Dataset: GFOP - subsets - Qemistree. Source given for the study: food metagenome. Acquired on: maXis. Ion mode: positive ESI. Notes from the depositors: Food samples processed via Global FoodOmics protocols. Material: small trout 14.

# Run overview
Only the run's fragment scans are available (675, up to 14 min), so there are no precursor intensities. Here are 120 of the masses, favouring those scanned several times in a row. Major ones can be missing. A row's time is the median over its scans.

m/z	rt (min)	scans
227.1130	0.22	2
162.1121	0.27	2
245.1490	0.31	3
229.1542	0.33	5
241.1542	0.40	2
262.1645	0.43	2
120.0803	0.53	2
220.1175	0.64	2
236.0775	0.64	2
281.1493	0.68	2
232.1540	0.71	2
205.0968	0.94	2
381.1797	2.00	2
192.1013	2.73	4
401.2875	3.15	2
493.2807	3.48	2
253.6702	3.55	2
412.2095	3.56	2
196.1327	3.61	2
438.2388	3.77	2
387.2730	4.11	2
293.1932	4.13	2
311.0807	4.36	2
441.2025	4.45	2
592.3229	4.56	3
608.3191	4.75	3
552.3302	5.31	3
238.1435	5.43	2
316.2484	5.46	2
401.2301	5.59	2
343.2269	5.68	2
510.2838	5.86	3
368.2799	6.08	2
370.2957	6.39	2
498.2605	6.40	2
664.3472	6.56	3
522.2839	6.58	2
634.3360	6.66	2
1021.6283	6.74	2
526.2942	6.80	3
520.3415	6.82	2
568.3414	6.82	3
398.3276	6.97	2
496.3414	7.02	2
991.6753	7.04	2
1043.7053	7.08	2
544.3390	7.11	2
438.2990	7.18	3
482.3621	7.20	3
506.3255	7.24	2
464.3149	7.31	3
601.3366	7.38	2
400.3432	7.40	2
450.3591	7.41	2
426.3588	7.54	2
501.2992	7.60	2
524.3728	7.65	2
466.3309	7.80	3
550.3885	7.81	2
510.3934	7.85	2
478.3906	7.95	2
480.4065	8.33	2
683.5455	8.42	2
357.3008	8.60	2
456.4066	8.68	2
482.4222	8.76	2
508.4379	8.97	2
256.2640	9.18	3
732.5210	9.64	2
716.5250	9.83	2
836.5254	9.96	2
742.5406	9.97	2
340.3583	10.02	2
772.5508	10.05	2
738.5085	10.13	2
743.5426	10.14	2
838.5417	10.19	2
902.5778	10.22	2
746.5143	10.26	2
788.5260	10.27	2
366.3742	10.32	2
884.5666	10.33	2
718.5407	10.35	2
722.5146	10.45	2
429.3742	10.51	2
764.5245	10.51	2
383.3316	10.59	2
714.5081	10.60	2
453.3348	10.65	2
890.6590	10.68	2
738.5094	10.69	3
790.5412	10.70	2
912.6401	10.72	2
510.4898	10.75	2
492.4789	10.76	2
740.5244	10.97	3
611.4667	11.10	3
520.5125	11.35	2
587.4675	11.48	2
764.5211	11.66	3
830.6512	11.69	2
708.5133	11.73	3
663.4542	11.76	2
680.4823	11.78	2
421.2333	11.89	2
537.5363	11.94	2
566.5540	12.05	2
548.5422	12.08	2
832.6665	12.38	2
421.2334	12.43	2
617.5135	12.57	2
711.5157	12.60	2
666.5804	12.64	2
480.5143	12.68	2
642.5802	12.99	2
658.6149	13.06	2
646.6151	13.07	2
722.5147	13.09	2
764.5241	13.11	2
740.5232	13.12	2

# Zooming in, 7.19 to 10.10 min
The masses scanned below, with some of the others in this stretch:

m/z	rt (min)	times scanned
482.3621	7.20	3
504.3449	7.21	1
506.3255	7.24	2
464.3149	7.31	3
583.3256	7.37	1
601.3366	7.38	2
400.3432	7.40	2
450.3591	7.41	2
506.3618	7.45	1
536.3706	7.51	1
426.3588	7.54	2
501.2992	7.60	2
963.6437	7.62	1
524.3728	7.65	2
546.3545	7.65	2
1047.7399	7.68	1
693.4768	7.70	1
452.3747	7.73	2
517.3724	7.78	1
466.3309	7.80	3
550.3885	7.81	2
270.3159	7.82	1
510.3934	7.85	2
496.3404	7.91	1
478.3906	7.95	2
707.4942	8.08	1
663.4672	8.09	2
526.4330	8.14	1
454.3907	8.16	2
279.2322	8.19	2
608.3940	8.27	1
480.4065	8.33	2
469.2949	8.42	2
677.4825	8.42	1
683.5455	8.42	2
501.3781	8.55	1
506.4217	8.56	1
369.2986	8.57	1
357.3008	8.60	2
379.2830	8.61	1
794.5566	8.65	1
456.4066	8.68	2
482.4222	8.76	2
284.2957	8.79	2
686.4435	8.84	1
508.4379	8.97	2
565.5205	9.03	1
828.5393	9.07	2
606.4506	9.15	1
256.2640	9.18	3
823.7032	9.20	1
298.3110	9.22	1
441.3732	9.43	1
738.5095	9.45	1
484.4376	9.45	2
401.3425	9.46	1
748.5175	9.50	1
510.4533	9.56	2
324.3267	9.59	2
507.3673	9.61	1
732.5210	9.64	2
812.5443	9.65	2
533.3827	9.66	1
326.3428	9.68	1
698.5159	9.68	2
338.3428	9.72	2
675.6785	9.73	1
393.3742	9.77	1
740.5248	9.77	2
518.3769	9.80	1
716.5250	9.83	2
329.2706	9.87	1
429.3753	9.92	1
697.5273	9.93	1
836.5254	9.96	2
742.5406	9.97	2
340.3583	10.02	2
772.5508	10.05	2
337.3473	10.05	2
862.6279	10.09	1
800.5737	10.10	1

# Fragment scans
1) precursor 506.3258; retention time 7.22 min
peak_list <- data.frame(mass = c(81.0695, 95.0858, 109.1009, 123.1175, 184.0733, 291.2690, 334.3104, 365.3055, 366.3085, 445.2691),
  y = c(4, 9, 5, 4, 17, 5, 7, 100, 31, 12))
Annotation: The ion is C25H49NO7P+. Likely class: Glycerophospholipids.
Peak formulas, by exact mass:
95.0858 C7H11+
109.1009 C8H13+
291.2690 C20H35O+
334.3104 C22H40NO+
365.3055 C23H41O3+
445.2691 C23H42O6P+ (loss of C2H7NO)

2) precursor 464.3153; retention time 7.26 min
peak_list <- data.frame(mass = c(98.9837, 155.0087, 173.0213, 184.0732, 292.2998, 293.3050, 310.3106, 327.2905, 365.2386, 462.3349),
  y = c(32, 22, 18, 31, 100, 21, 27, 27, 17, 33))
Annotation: C23H47NO6P+; most likely C23H46NO6P as [M+H]+. No structure assigned. Likely class: Glycerophospholipids.
Peak formulas, by exact mass:
98.9837 H4O4P+
173.0213 C3H10O6P+
292.2998 C20H38N+
310.3106 C20H40NO+
327.2905 C20H39O3+

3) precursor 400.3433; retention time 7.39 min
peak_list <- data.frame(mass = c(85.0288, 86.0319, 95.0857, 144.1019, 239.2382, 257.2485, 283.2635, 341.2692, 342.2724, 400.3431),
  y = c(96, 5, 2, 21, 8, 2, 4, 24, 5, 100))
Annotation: The ion is C23H46NO4+. Likely class: Fatty Acyls.
Peak formulas, by exact mass:
85.0288 C4H5O2+
144.1019 C7H14NO2+
239.2382 C16H31O+
283.2635 C18H35O2+
341.2692 C20H37O4+ (loss of C3H9N)
400.3431 C23H46NO4+ (precursor)

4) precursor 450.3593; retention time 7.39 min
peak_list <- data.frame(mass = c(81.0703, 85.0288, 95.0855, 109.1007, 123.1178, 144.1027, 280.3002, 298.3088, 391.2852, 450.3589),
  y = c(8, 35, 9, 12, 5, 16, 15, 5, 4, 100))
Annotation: acylcarnitine; CAR 20:3; C27H47NO4; [M+H]+. The chain is known only by its carbons and double bonds.
Peak formulas, by exact mass:
81.0703 C6H9+
85.0288 C4H5O2+
95.0855 C7H11+
109.1007 C8H13+
123.1178 C9H15+
144.1027 C7H14NO2+
280.3002 C19H38N+
298.3088 C19H40NO+
391.2852 C24H39O4+ (loss of C3H9N)
450.3589 C27H48NO4+ (precursor)

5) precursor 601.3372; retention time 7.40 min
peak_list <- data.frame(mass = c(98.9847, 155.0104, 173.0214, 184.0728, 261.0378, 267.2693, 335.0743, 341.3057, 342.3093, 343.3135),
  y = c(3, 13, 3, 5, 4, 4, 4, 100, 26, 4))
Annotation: Likely the lipid LPI 18:0 (C27H53O12P, [M+H]+).
Peak formulas, by exact mass:
155.0104 C3H8O5P+
267.2693 C18H35O+
341.3057 C21H41O3+

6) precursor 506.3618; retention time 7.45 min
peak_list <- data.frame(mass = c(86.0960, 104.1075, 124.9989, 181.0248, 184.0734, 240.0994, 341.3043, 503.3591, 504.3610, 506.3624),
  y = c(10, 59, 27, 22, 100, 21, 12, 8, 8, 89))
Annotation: [M+H]+ of LPC O-18:2, C26H52NO6P.
Peak formulas, by exact mass:
86.0960 C5H12N+
104.1075 C5H14NO+
124.9989 C2H6O4P+
181.0248 C5H10O5P+
240.0994 C8H19NO5P+
341.3043 C21H41O3+
506.3624 C26H53NO6P+ (precursor)

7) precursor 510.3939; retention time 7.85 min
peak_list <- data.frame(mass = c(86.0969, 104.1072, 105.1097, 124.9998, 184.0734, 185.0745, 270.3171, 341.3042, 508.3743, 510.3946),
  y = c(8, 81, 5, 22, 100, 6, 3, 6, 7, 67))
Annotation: Likely the lipid LPC O-18:0 (C26H56NO6P, [M+H]+).
Peak formulas, by exact mass:
86.0969 C5H12N+
104.1072 C5H14NO+
124.9998 C2H6O4P+
341.3042 C21H41O3+
510.3946 C26H57NO6P+ (precursor)

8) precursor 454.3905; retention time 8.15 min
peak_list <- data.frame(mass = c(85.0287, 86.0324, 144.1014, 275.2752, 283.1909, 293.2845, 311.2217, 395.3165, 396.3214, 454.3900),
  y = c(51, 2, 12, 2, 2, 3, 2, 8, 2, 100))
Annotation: Lipid: CAR 20:1 (C27H51NO4, [M+H]+).
Peak formulas, by exact mass:
85.0287 C4H5O2+
144.1014 C7H14NO2+
293.2845 C20H37O+
395.3165 C24H43O4+ (loss of C3H9N)
454.3900 C27H52NO4+ (precursor)

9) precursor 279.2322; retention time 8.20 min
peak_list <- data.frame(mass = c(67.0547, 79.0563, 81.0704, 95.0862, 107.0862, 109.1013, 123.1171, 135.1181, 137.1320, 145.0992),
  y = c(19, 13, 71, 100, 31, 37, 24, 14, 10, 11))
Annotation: Likely the lipid FA 18:3 (C18H30O2, [M+H]+).
Peak formulas, by exact mass:
67.0547 C5H7+
81.0704 C6H9+
95.0862 C7H11+
107.0862 C8H11+
109.1013 C8H13+
123.1171 C9H15+
137.1320 C10H17+

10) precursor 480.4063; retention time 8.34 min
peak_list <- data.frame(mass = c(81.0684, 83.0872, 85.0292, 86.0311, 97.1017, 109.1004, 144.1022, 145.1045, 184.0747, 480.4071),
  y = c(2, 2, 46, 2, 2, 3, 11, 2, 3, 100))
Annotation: The ion is C29H54NO4+. Likely class: Fatty Acyls.
Peak formulas, by exact mass:
81.0684 C6H9+
85.0292 C4H5O2+
97.1017 C7H13+
109.1004 C8H13+
144.1022 C7H14NO2+
480.4071 C29H54NO4+ (precursor)

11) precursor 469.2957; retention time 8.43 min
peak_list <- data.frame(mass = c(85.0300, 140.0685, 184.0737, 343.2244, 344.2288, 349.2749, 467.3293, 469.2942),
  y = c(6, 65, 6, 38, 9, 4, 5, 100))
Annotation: The ion is C27H42NaO5+. A better scan would help confirm this.

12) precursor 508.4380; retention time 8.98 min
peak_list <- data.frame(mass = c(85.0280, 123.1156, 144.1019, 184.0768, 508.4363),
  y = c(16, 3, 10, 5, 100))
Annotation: The ion is C31H58NO4+. Likely class: Fatty Acyls.
Peak formulas, by exact mass:
85.0280 C4H5O2+
123.1156 C9H15+
144.1019 C7H14NO2+
508.4363 C31H58NO4+ (precursor)

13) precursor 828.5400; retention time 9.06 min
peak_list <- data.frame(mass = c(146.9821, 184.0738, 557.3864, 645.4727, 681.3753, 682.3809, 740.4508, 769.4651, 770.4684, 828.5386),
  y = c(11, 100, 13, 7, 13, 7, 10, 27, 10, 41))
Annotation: Ion formula probably C44H79NO11P+.
Peak formulas, by exact mass:
740.4508 C39H67NO10P+ (loss of C5H12O)
769.4651 C41H70O11P+ (loss of C3H9N)
828.5386 C44H79NO11P+ (precursor)
Structure candidates for C44H78NO11P [M+H]+, most likely first:
CCCCCC=CCC1C(=CC2OC2CCCC(=O)OC(COC(=O)CCCCCCCCCCCCCCC)COP(=O)([O-])OCC[N+](C)(C)C)C(=O)CC1O: 0.41
not listed: 0.59

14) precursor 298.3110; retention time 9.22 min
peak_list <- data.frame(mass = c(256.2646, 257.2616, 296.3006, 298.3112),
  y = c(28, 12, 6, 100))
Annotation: C19H40NO+; most likely C19H39NO as [M+H]+. No structure assigned. Likely class: Fatty Acyls.
Peak formulas, by exact mass:
256.2646 C16H34NO+ (loss of C3H6)
298.3112 C19H40NO+ (precursor)

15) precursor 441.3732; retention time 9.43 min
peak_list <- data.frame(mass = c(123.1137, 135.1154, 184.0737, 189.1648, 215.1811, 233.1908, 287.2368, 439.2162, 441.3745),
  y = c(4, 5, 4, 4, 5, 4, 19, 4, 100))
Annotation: The ion is C30H49O2+.
Peak formulas, by exact mass:
135.1154 C10H15+
189.1648 C14H21+
233.1908 C16H25O+
287.2368 C20H31O+
441.3745 C30H49O2+ (precursor)
Structure candidates for C30H48O2 [M+H]+, most likely first:
C=C(C)C1CCC2(C)CCC3(C)C(CCC4C5(C)CCC(=O)C(C)(CO)C5CCC43C)C12: 0.11
C=C(C)C1CCC2(C)CCC3(C)C(CCC4C5(C)CCC(O)C(C)(C=O)C5CCC43C)C12: 0.04
OC1CCC(C2(C3CCC(O)C4CCCCC43)C3CC4CC(C3)CC2C4)C2CCCCC12: 0.04
not listed: 0.81

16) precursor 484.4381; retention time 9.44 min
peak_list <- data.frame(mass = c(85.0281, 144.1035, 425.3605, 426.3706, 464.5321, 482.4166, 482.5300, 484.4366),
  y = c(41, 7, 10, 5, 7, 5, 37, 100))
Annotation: The ion is C29H58NO4+. Likely class: Fatty Acyls.
Peak formulas, by exact mass:
85.0281 C4H5O2+
425.3605 C26H49O4+ (loss of C3H9N)
484.4366 C29H58NO4+ (precursor)

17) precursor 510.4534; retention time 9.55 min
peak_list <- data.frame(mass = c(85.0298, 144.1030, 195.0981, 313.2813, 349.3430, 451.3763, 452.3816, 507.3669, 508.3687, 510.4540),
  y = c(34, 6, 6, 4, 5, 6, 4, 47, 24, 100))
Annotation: Ion formula probably C31H60NO4+.

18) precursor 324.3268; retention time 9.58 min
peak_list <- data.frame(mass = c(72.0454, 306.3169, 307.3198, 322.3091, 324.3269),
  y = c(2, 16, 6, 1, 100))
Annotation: The ion is C21H42NO+. A better scan would help confirm this.
Peak formulas, by exact mass:
72.0454 C3H6NO+
306.3169 C21H40N+ (loss of H2O)
324.3269 C21H42NO+ (precursor)

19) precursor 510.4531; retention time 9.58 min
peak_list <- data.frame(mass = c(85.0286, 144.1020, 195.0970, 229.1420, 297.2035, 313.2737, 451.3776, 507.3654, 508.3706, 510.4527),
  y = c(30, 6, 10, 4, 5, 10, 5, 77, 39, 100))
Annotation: Ion formula probably C31H60NO4+.

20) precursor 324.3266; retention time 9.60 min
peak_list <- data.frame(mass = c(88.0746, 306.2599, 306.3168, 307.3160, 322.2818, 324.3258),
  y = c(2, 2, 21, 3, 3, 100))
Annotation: The ion is C21H42NO+.
Peak formulas, by exact mass:
88.0746 C4H10NO+
306.3168 C21H40N+ (loss of H2O)
324.3258 C21H42NO+ (precursor)
Structure candidates for C21H41NO [M+H]+, most likely first:
1-(octadeca-9,12-dienylamino)propan-2-ol, CCCCCC=CCC=CCCCCCCCCNCC(C)O: 0.10
3-[[(9Z,12Z)-octadeca-9,12-dienyl]amino]propan-1-ol, CCCCCC=CCC=CCCCCCCCCNCCCO: 0.04
not listed: 0.86

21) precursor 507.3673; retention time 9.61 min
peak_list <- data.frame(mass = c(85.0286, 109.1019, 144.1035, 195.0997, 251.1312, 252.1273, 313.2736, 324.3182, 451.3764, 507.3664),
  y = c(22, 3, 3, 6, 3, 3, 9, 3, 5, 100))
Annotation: Ion formula probably C28H52NaO6+.
Peak formulas, by exact mass:
85.0286 C4H5O2+
109.1019 C8H13+
313.2736 C19H37O3+
507.3664 C28H52NaO6+ (precursor)

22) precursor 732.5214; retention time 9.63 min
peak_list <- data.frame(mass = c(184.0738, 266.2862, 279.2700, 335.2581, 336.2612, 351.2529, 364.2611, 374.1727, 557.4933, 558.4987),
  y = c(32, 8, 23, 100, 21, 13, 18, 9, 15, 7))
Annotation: C39H75NO9P+; most likely C39H74NO9P as [M+H]+. No structure assigned.
Peak formulas, by exact mass:
279.2700 C19H35O+
335.2581 C21H35O3+
351.2529 C21H35O4+
557.4933 C37H65O3+

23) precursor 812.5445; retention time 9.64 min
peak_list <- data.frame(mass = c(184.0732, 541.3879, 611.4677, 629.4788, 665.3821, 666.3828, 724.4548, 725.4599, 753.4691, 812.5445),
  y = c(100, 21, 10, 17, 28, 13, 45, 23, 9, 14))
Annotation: Ion formula probably C42H80NNaO10P+. This ion alone may not settle the call.
Peak formulas, by exact mass:
724.4548 C37H68NNaO9P+ (loss of C5H12O)
753.4691 C39H71NaO10P+ (loss of C3H9N)
812.5445 C42H80NNaO10P+ (precursor)

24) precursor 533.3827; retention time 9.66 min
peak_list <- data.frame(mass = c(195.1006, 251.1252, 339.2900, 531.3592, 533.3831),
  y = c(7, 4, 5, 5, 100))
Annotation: Tentatively COc1cc(C=CC(=O)OCCCCCCCCCCCCCCCCCCCCCC(=O)O)ccc1O or a related isomer (C32H52O6, [M+H]+). Likely class: Cinnamic acids and derivatives. A better scan would help confirm this.
Peak formulas, by exact mass:
195.1006 C11H15O3+
251.1252 C14H19O4+
339.2900 C21H39O3+
533.3831 C32H53O6+ (precursor)

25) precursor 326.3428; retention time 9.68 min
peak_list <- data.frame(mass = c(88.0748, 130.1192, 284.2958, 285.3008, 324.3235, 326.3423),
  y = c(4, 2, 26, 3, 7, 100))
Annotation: C21H44NO+; most likely C21H43NO as [M+H]+. No structure assigned.
Peak formulas, by exact mass:
88.0748 C4H10NO+
284.2958 C18H38NO+ (loss of C3H6)
326.3423 C21H44NO+ (precursor)
Structure candidates for C21H43NO [M+H]+, most likely first:
N-propyloctadecanamide, CCCCCCCCCCCCCCCCCC(=O)NCCC: 0.33
not listed: 0.67

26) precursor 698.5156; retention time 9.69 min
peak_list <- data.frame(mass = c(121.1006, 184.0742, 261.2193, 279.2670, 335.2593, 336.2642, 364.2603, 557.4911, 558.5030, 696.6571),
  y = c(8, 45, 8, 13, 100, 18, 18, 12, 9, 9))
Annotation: The ion is C39H73NO7P+. Likely class: Glycerophospholipids.
Peak formulas, by exact mass:
121.1006 C9H13+
261.2193 C18H29O+
279.2670 C19H35O+
335.2593 C21H35O3+
557.4911 C37H65O3+
558.5030 C33H69NO3P+

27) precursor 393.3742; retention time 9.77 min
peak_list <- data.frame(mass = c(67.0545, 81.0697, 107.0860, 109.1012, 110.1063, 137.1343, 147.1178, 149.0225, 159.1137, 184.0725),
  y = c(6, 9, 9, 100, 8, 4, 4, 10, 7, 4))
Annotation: Ion formula probably C26H49O2+. This ion alone may not settle the call.
Peak formulas, by exact mass:
67.0545 C5H7+
81.0697 C6H9+
107.0860 C8H11+
109.1012 C8H13+
147.1178 C11H15+

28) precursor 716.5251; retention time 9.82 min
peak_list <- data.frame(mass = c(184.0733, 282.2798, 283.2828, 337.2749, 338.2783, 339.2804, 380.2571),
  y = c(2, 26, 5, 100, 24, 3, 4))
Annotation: Tentatively CCCCCC=CCC=CCCCCCCCC(=O)OCC(O)COP(=O)(O)OCCNC(=O)CCCCCCCCCCCCCCC or a related isomer (C39H74NO8P, [M+H]+). Likely class: Glycerophospholipids.
Peak formulas, by exact mass:
282.2798 C18H36NO+
337.2749 C21H37O3+

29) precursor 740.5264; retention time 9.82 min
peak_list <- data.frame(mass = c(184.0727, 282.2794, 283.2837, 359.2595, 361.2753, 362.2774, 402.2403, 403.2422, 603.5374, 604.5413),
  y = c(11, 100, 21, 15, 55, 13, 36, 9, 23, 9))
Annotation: C41H75NO8P+; most likely C41H74NO8P as [M+H]+. No structure assigned. Likely class: Glycerophospholipids.
Peak formulas, by exact mass:
282.2794 C18H36NO+
359.2595 C23H35O3+
361.2753 C23H37O3+
603.5374 C39H71O4+
Structure candidates for C41H74NO8P [M+H]+, most likely first:
CCC=CCC=CCC=CCC=CCCCCCCC(=O)OCC(O)COP(=O)(O)OCCNC(=O)CCCCCCCCCCCCCCC: 0.23
CCCCCC=CCC=CCC=CCC=CCCCC(=O)OCC(O)COP(=O)(O)OCCNC(=O)CCCCCCCCCCCCCCC: 0.20
not listed: 0.57

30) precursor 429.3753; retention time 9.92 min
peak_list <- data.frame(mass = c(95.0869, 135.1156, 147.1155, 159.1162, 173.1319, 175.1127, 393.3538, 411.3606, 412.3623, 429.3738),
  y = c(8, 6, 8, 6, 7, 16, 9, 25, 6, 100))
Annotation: The ion is C29H49O2+. Likely class: Prenol lipids. A better scan would help confirm this.
Peak formulas, by exact mass:
135.1156 C10H15+
147.1155 C11H15+
159.1162 C12H15+
173.1319 C13H17+
175.1127 C12H15O+
393.3538 C29H45+ (loss of 2 H2O)
411.3606 C29H47O+ (loss of H2O)
429.3738 C29H49O2+ (precursor)
Structure candidates for C29H48O2 [M+H]+, most likely first:
Cc1c(C)c2c(c(C)c1O)CCC(C)(C=CCC(C)CCCC(C)CCCC(C)C)O2: 0.23
not listed: 0.77

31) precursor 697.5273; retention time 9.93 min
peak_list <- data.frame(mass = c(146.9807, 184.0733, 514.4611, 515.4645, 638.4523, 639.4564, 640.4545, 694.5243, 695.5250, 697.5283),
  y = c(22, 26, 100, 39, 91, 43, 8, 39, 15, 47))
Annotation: C37H75N2NaO6P+; most likely C37H75N2O6P as [M+Na]+. No structure assigned. Likely class: Sphingolipids.
Peak formulas, by exact mass:
638.4523 C34H66NNaO6P+ (loss of C3H9N)

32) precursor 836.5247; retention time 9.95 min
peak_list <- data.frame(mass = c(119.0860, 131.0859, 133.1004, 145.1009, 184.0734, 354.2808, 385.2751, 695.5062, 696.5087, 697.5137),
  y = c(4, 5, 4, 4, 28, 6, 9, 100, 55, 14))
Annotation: The ion is C49H75NO8P+. Likely class: Glycerophospholipids.
Peak formulas, by exact mass:
131.0859 C10H11+
145.1009 C11H13+
354.2808 C24H36NO+
385.2751 C25H37O3+
695.5062 C47H67O4+
696.5087 C43H71NO4P+

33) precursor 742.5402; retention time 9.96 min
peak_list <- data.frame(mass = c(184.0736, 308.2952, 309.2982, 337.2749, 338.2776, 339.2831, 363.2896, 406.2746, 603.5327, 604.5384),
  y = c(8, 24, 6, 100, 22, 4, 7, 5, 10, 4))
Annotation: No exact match. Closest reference: PE O-34:3 ([M+H]+ 700.5276), shifted by +42.0106 (+C2H2O). Likely C41H76NO8P, observed as [M+H]+. The link is tentative.
Peak formulas, by exact mass:
308.2952 C20H38NO+
337.2749 C21H37O3+

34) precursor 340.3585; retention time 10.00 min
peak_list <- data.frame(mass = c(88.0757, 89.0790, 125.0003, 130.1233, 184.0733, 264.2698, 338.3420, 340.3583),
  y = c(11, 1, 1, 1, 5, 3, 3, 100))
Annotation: Fragments with one fitting formula: 130.1233 C7H16NO+, 88.0757 C4H10NO+.

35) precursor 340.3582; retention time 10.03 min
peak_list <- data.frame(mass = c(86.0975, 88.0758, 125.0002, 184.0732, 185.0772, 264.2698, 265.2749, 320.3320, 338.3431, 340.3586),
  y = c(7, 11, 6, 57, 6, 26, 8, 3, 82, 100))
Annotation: Fragments with one fitting formula: 88.0758 C4H10NO+, 86.0975 C5H12N+.

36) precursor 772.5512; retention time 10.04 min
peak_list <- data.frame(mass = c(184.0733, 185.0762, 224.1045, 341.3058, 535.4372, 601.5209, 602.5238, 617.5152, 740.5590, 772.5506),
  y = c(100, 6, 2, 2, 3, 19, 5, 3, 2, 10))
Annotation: Likely the lipid PC 34:3;O (C42H78NO9P, [M+H]+).
Peak formulas, by exact mass:
601.5209 C39H69O4+
772.5506 C42H79NO9P+ (precursor)

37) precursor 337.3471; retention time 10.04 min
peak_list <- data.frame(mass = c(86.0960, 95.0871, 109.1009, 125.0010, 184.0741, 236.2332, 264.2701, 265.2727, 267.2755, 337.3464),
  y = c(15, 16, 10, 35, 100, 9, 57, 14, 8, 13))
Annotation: Fragments with one fitting formula: 109.1009 C8H13+, 86.0960 C5H12N+.

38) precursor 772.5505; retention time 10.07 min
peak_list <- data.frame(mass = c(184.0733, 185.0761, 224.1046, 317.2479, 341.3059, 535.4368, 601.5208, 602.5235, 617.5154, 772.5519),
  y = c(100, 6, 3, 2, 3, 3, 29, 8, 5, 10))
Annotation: Likely the lipid PC 34:3;O (C42H78NO9P, [M+H]+).
Peak formulas, by exact mass:
601.5208 C39H69O4+
617.5154 C39H69O5+
772.5519 C42H79NO9P+ (precursor)

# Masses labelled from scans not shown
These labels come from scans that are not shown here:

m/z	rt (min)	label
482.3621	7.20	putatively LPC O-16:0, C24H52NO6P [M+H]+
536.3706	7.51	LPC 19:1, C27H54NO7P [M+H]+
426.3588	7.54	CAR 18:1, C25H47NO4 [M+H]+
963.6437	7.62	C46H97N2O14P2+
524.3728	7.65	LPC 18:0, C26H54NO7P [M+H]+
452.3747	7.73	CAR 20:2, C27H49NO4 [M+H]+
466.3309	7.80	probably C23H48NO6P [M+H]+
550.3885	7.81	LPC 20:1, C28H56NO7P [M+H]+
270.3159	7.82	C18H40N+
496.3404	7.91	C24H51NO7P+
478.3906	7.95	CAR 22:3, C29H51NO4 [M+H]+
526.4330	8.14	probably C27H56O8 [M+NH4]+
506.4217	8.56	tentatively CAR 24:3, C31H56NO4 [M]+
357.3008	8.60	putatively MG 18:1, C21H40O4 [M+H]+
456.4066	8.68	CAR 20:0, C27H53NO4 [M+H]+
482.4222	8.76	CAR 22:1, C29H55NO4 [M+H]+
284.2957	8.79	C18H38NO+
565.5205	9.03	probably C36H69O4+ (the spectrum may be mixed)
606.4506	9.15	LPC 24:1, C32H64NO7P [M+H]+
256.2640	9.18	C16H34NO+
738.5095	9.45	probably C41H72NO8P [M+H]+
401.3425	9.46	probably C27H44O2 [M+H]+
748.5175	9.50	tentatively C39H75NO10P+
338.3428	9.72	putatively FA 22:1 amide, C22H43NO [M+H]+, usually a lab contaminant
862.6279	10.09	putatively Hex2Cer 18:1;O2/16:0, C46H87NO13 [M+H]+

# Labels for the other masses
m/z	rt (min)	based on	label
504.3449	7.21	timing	probably [M+Na]+ of the molecule that gives 482.3621 (putatively LPC O-16:0)
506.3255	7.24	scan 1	C25H49NO7P+
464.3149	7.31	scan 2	probably C23H46NO6P [M+H]+
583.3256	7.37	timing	probably [M+H-H2O]+ of the molecule that gives 601.3366 (likely LPI 18:0)
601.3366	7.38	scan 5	likely LPI 18:0, C27H53O12P [M+H]+
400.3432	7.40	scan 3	C23H46NO4+
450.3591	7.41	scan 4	CAR 20:3, C27H47NO4 [M+H]+
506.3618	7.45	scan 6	LPC O-18:2, C26H52NO6P [M+H]+
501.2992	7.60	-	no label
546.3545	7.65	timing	probably [M+Na]+ of the molecule that gives 524.3728 (LPC 18:0)
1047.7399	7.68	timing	probably [2M+H]+ of the molecule that gives 524.3728 (LPC 18:0)
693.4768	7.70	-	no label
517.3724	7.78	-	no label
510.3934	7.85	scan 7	likely LPC O-18:0, C26H56NO6P [M+H]+
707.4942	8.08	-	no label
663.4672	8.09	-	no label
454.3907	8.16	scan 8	CAR 20:1, C27H51NO4 [M+H]+
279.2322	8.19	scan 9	likely FA 18:3, C18H30O2 [M+H]+
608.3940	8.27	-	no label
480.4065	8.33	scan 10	C29H54NO4+
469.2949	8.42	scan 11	probably C27H42NaO5+
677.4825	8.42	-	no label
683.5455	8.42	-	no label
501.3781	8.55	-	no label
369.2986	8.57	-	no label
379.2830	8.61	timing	probably [M+Na]+ of the molecule that gives 357.3008 (putatively MG 18:1)
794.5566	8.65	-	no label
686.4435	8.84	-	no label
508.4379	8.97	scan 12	C31H58NO4+
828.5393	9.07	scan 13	tentatively C44H79NO11P+
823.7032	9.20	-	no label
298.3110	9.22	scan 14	probably C19H39NO [M+H]+
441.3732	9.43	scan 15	C30H49O2+
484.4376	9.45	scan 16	C29H58NO4+
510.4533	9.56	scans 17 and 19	tentatively C31H60NO4+
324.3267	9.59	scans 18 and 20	probably C21H42NO+
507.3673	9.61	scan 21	tentatively C28H52NaO6+
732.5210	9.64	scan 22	probably C39H74NO9P [M+H]+
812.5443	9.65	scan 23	tentatively C42H80NNaO10P+
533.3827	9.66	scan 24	tentatively COc1cc(C=CC(=O)OCCCCCCCCCCCCCCCCCCCCCC(=O)O)ccc1O or an isomer, C32H52O6 [M+H]+
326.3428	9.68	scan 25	probably C21H43NO [M+H]+
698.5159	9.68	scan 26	C39H73NO7P+
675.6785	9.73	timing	probably [2M+H]+ of the molecule that gives 338.3428 (putatively FA 22:1 amide), usually a lab contaminant
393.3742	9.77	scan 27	tentatively C26H49O2+
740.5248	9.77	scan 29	probably C41H74NO8P [M+H]+
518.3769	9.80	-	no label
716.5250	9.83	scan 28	tentatively CCCCCC=CCC=CCCCCCCCC(=O)OCC(O)COP(=O)(O)OCCNC(=O)CCCCCCCCCCCCCCC or an isomer, C39H74NO8P [M+H]+
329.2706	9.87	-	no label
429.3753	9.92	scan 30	probably C29H49O2+
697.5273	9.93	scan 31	probably C37H75N2O6P [M+Na]+
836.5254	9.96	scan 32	C49H75NO8P+
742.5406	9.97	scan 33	probably C41H76NO8P [M+H]+
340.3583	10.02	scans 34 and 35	no label
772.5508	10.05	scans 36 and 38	likely PC 34:3;O, C42H78NO9P [M+H]+
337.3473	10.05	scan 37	no label
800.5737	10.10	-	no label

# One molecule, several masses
- At 7.20 min, 2 masses probably come from one molecule, putatively LPC O-16:0 (C24H52NO6P): 482.3621 [M+H]+ and 504.3449 [M+Na]+.
- At 7.38 min, 2 masses probably come from one molecule, likely LPI 18:0 (C27H53O12P): 601.3366 [M+H]+ and 583.3256 [M+H-H2O]+.
- At 7.65 min, 3 masses probably come from one molecule, LPC 18:0 (C26H54NO7P): 524.3728 [M+H]+, 546.3545 [M+Na]+ and 1047.7399 [2M+H]+.
- At 8.60 min, 2 masses probably come from one molecule, putatively MG 18:1 (C21H40O4): 357.3008 [M+H]+ and 379.2830 [M+Na]+.
- At 9.72 min, 2 masses probably come from one molecule, putatively FA 22:1 amide (C22H43NO), usually a lab contaminant: 338.3428 [M+H]+ and 675.6785 [2M+H]+.